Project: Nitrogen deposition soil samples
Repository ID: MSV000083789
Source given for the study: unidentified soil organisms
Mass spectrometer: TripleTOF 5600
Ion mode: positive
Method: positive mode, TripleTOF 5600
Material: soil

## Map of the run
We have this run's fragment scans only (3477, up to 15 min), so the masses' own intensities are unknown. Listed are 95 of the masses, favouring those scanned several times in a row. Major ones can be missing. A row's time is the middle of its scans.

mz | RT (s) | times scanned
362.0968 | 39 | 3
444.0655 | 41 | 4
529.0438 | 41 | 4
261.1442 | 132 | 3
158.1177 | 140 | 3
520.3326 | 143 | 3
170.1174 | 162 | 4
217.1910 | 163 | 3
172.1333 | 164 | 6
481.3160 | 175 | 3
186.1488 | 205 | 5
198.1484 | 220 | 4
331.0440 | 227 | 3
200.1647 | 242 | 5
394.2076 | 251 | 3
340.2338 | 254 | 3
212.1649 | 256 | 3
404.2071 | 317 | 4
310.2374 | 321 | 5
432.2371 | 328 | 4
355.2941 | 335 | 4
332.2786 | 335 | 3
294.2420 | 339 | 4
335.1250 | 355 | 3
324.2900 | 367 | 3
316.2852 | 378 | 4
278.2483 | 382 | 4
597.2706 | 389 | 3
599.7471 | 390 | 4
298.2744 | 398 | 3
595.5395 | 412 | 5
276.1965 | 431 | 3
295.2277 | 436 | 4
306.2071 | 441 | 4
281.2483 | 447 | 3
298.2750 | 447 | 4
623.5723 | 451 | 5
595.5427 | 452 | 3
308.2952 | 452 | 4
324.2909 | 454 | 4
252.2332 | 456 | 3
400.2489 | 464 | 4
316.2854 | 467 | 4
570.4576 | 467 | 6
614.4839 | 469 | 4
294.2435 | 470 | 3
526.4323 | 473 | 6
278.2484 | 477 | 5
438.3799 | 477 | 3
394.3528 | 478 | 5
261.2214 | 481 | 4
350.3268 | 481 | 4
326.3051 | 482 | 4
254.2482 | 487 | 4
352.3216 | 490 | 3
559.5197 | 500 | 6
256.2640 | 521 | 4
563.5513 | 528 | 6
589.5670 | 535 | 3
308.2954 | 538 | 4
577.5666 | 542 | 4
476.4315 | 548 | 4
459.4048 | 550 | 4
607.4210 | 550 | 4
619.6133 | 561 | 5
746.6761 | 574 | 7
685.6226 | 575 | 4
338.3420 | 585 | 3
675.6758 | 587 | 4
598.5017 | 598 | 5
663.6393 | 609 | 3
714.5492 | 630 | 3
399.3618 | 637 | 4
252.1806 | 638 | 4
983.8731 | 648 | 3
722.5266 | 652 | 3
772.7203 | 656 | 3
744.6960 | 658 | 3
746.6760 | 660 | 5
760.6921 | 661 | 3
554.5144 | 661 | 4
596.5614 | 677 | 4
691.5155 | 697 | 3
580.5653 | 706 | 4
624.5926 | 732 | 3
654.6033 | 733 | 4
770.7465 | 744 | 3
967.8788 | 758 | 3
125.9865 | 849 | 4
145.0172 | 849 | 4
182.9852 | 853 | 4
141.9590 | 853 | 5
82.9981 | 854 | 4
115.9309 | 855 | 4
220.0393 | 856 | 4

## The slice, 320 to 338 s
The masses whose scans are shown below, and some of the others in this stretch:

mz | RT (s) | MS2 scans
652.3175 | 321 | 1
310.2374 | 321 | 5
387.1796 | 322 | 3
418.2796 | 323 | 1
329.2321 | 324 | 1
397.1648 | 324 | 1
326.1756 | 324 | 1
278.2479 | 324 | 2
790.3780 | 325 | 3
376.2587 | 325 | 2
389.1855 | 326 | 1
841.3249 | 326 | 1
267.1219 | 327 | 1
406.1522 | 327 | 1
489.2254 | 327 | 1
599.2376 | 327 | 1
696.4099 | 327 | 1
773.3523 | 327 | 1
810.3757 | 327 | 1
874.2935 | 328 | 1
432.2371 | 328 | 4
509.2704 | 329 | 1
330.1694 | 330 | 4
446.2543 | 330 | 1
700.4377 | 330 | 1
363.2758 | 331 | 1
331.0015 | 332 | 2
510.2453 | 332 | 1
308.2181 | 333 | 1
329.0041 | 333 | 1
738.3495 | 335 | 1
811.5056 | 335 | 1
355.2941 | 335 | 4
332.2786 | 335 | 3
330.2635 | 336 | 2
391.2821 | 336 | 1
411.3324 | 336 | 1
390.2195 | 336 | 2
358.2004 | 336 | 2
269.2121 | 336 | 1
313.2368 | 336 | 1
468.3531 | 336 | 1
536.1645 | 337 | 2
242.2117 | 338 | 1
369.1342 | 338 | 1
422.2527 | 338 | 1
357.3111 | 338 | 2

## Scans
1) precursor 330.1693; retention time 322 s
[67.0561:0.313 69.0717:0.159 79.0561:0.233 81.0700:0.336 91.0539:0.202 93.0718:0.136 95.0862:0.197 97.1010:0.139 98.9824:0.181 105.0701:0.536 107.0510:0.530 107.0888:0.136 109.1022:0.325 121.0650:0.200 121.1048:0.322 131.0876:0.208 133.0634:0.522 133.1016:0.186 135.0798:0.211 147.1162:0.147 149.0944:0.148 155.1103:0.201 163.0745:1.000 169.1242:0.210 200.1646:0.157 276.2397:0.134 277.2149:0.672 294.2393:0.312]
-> Ion formula probably C19H24NO4+.

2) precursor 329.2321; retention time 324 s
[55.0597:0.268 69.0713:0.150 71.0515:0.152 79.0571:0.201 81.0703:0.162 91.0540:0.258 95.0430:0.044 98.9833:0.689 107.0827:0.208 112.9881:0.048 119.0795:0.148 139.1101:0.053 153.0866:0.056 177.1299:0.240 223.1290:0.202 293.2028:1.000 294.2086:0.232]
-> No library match. Formula: undetermined. Fragments with one fitting formula: 81.0703 C6H9+, 69.0713 C5H9+.

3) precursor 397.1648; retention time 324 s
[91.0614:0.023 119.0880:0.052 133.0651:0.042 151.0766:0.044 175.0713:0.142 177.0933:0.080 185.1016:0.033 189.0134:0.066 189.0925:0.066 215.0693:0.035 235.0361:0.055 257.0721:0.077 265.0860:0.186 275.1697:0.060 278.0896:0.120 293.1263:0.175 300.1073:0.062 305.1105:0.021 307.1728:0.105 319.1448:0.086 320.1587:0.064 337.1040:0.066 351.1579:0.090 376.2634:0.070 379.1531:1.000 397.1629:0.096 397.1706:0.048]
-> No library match. Ranked ion formulas (unconfirmed): C15H29N2O8S+, score 0.23. Neutral losses: H2O to 379.1531.

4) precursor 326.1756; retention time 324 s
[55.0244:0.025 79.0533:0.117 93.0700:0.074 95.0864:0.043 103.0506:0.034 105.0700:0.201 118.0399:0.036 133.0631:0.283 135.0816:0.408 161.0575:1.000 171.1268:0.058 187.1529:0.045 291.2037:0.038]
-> Ion formula probably C20H24NO3+. Some main peaks are unassigned, so the spectrum may be mixed.

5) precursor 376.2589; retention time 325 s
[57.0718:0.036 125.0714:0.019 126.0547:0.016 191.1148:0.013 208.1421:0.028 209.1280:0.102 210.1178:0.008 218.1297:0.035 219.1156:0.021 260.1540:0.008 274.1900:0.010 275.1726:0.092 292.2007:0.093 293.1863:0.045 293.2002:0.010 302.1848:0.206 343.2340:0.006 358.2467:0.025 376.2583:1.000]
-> [M+H]+ of C21H33N3O3; best candidate, uncertain: CC(C)(C)C(=O)Nc1cc(NC(=O)C(C)(C)C)cc(NC(=O)C(C)(C)C)c1. (p = 0.70).
Structure candidates for C21H33N3O3 [M+H]+, most likely first:
  0.70 CC(C)(C)C(=O)Nc1cc(NC(=O)C(C)(C)C)cc(NC(=O)C(C)(C)C)c1
  0.30 not listed
Peak assignments:
  125.0714 C6H9N2O+
  126.0547 C6H8NO2+
  209.1280 C11H17N2O2+
  218.1297 C12H16N3O+
  274.1900 C16H24N3O+
  292.2007 C16H26N3O2+
  293.1863 C16H25N2O3+
  293.2002 C20H25N2+
  302.1848 C17H24N3O2+
  358.2467 C21H32N3O2+
  376.2583 C21H34N3O3+ (precursor)

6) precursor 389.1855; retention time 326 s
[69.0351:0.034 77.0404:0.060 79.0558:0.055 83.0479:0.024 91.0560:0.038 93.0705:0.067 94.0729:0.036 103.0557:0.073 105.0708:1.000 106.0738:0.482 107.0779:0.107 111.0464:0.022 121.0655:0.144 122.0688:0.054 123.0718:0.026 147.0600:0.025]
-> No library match. Formula: undetermined. Fragments with one fitting formula: 105.0708 C8H9+, 93.0705 C7H9+, 79.0558 C6H7+.

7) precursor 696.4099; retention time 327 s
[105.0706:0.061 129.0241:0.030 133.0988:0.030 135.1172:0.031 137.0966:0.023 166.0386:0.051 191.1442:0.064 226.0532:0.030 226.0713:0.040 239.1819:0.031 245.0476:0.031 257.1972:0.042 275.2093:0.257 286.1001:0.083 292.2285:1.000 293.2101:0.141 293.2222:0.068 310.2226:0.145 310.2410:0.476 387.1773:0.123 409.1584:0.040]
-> Ion formula probably C40H58NO9+. (p = 0.51).
Peak assignments:
  105.0706 C8H9+
  191.1442 C13H19O+
  292.2285 C18H30NO2+
  293.2101 C18H29O3+
  310.2226 C14H32NO6+
  310.2410 C18H32NO3+
  387.1773 C22H27O6+

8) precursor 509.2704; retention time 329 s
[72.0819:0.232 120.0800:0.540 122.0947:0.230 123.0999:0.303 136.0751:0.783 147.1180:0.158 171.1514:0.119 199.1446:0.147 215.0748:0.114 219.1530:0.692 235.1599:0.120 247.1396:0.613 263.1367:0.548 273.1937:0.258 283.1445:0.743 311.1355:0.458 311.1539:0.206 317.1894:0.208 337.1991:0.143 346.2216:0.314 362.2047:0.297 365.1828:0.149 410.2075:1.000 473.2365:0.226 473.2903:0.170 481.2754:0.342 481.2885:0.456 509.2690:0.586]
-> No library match. Formula: undetermined. Neutral losses: CO to 481.2754. Fragments with one fitting formula: 147.1180 C11H15+, 72.0819 C4H10N+.

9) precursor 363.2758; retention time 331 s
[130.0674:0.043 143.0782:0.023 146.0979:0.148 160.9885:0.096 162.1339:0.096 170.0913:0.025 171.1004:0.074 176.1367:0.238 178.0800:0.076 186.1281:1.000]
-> [M+H]+ of C25H34N2; best candidate, uncertain: Bis(2,6-diisopropylphenyl)carbodiimide, CC(C)c1cccc(C(C)C)c1N=C=Nc1c(C(C)C)cccc1C(C)C. A better scan would help confirm this. (p = 0.58).
Structure candidates for C25H34N2 [M+H]+, most likely first:
  0.58 Bis(2,6-diisopropylphenyl)carbodiimide, CC(C)c1cccc(C(C)C)c1N=C=Nc1c(C(C)C)cccc1C(C)C
  0.04 N,N'-bis[2,3-di(propan-2-yl)phenyl]methanediimine, CC(C)c1cccc(N=C=Nc2cccc(C(C)C)c2C(C)C)c1C(C)C
  0.04 N,N'-bis[2,4-di(propan-2-yl)phenyl]methanediimine, CC(C)c1ccc(N=C=Nc2ccc(C(C)C)cc2C(C)C)c(C(C)C)c1
  0.34 not listed
Peak assignments:
  146.0979 C10H12N+
  186.1281 C13H16N+

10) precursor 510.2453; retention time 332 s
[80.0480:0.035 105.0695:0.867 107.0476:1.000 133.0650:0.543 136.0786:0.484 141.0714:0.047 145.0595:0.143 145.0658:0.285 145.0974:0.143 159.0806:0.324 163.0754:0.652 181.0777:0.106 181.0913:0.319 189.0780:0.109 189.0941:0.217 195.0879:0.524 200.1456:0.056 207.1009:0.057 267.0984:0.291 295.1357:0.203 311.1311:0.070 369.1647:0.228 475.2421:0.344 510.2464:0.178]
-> C29H36NO7+; most likely C29H32O7 as [M+NH4]+. No structure assigned. A better scan would help confirm this. (p = 0.80).
Peak assignments:
  105.0695 C8H9+
  133.0650 C9H9O+
  141.0714 C11H9+
  145.0658 C10H9O+
  159.0806 C11H11O+
  163.0754 C10H11O2+
  195.0879 C7H15O6+
  200.1456 C14H18N+
  207.1009 C12H15O3+
  295.1357 C19H19O3+
  311.1311 C19H19O4+
  510.2464 C29H36NO7+ (precursor)

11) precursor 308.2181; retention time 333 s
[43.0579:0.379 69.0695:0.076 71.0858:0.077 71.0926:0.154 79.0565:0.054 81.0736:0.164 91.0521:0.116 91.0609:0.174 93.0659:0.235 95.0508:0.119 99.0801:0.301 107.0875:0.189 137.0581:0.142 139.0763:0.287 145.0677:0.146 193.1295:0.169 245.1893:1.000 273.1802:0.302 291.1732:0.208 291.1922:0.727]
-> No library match. Formula: undetermined. Neutral losses: NH3 to 291.1922, H2O + NH3 to 273.1802. Fragments with one fitting formula: 95.0508 C6H7O+, 71.0858 C5H11+, 69.0695 C5H9+.

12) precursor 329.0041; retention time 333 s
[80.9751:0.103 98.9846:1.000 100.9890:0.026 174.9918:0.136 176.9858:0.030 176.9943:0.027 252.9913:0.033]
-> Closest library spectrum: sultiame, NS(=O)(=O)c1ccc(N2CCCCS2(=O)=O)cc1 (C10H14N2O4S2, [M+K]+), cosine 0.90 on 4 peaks; too weak to name it. Ranked ion formulas (unconfirmed): C10H11NaO9P+, score 0.17.

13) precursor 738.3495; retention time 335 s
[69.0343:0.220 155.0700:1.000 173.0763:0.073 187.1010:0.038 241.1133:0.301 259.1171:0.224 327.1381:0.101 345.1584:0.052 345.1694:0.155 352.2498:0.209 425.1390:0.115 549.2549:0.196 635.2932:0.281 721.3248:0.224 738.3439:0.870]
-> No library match. Formula: undetermined. Neutral losses: NH3 to 721.3248.

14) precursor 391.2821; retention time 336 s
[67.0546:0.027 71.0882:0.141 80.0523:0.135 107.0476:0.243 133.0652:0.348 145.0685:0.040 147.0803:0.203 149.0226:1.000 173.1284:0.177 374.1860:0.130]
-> Ion formula probably C24H39O4+. (p = 0.85).
Peak assignments:
  133.0652 C9H9O+
  147.0803 C10H11O+
  149.0226 C8H5O3+

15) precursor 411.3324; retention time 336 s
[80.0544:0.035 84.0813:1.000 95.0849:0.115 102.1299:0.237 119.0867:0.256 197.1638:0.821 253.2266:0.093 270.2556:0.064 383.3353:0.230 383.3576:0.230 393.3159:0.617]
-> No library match. Formula: undetermined. Neutral losses: CO to 383.3353. Fragments with one fitting formula: 84.0813 C5H10N+. Possible markers: 84.0813 (lysine or pipecolate immonium).

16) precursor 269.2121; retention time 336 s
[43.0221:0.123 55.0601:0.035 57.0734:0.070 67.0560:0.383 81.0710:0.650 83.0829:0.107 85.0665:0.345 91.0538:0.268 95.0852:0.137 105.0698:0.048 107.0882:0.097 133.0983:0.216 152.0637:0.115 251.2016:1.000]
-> C16H29O3+; most likely C16H28O3 as [M+H]+. No structure assigned. (p = 0.82).
Peak assignments:
  81.0710 C6H9+
  85.0665 C5H9O+
  91.0538 C7H7+
  95.0852 C7H11+
  105.0698 C8H9+
  251.2016 C16H27O2+

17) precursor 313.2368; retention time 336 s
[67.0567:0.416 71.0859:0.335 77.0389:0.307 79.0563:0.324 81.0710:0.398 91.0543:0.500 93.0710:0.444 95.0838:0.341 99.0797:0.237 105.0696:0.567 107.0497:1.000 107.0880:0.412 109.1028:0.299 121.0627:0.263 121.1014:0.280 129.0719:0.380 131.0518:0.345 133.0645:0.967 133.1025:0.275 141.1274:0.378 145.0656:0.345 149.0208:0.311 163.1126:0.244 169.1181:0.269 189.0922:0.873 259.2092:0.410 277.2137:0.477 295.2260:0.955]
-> C18H33O4+; most likely C18H32O4 as [M+H]+. No structure assigned. (p = 0.74).
Peak assignments:
  71.0859 C5H11+
  77.0389 C6H5+
  81.0710 C6H9+
  91.0543 C7H7+
  93.0710 C7H9+
  99.0797 C6H11O+
  105.0696 C8H9+
  107.0497 C7H7O+
  109.1028 C8H13+
  121.1014 C9H13+
  133.0645 C9H9O+
  133.1025 C10H13+
  141.1274 C9H17O+
  145.0656 C10H9O+
  163.1126 C11H15O+
  295.2260 C18H31O3+

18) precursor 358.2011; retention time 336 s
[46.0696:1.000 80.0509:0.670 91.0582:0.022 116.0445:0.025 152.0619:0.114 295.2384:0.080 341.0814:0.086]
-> Ion formula probably C21H28NO4+. Some main peaks are unassigned, so the spectrum may be mixed.

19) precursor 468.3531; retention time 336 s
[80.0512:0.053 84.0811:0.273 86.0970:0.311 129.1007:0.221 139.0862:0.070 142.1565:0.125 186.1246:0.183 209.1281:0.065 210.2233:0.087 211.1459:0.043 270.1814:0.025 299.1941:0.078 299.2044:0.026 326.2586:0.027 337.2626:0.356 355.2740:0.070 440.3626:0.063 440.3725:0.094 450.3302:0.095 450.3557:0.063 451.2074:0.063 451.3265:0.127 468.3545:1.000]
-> Ion formula probably C24H46N5O4+. (p = 0.51).
Peak assignments:
  84.0811 C5H10N+
  86.0970 C5H12N+
  139.0862 C7H11N2O+
  186.1246 C8H16N3O2+
  209.1281 C11H17N2O2+
  210.2233 C14H28N+
  211.1459 C11H19N2O2+
  270.1814 C13H24N3O3+
  299.1941 C15H27N2O4+
  440.3626 C23H46N5O3+
  451.3265 C24H43N4O4+
  468.3545 C24H46N5O4+ (precursor)

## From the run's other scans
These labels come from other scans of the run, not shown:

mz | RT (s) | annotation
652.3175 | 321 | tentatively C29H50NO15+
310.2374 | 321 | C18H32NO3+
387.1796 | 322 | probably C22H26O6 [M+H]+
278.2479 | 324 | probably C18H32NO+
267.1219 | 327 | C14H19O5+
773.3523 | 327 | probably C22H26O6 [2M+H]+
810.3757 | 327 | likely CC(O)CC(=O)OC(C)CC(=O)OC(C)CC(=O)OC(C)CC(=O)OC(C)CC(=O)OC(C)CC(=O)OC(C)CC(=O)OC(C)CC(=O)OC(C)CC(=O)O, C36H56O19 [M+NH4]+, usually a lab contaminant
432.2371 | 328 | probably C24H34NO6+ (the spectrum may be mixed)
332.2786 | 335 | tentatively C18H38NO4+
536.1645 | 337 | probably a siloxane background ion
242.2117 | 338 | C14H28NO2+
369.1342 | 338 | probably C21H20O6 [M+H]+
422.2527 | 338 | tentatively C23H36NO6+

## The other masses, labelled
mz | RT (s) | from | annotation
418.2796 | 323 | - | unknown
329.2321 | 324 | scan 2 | unknown
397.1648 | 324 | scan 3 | unknown
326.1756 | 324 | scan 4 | tentatively C20H24NO3+ (the spectrum may be mixed)
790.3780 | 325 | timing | probably [2M+NH4]+ of the molecule that gives 387.1796 (C22H26O6)
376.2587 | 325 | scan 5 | tentatively CC(C)(C)C(=O)Nc1cc(NC(=O)C(C)(C)C)cc(NC(=O)C(C)(C)C)c1, C21H33N3O3 [M+H]+, usually a lab contaminant
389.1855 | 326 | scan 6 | unknown
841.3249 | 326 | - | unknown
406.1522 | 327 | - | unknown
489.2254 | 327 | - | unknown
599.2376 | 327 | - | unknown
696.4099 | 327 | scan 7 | tentatively C40H58NO9+
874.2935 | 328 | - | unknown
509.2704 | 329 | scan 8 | unknown
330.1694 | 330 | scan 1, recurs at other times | tentatively C19H24NO4+ (perhaps background, or a peak's tail)
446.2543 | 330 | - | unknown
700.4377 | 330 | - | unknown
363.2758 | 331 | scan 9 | tentatively Bis(2,6-diisopropylphenyl)carbodiimide, C25H34N2 [M+H]+, usually a lab contaminant
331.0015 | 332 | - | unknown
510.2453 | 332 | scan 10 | probably C29H32O7 [M+NH4]+
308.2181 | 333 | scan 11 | unknown
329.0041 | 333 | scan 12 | unknown
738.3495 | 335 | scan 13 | unknown
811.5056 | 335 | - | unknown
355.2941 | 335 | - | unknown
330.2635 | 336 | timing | probably [M+NH4]+ of the molecule that gives 313.2368 (C18H32O4)
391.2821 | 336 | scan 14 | tentatively C24H39O4+
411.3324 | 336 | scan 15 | unknown
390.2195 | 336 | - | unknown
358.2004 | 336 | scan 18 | tentatively C21H28NO4+ (the spectrum may be mixed)
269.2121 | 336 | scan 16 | probably C16H28O3 [M+H]+
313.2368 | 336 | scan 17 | probably C18H32O4 [M+H]+
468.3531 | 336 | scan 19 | tentatively C24H46N5O4+
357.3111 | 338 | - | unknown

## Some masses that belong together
- At 322 s, 2 masses probably come from one molecule, C22H26O6: 387.1796 [M+H]+ and 790.3780 [2M+NH4]+.
- At 336 s, 2 masses probably come from one molecule, C18H32O4: 313.2368 [M+H]+ and 330.2635 [M+NH4]+.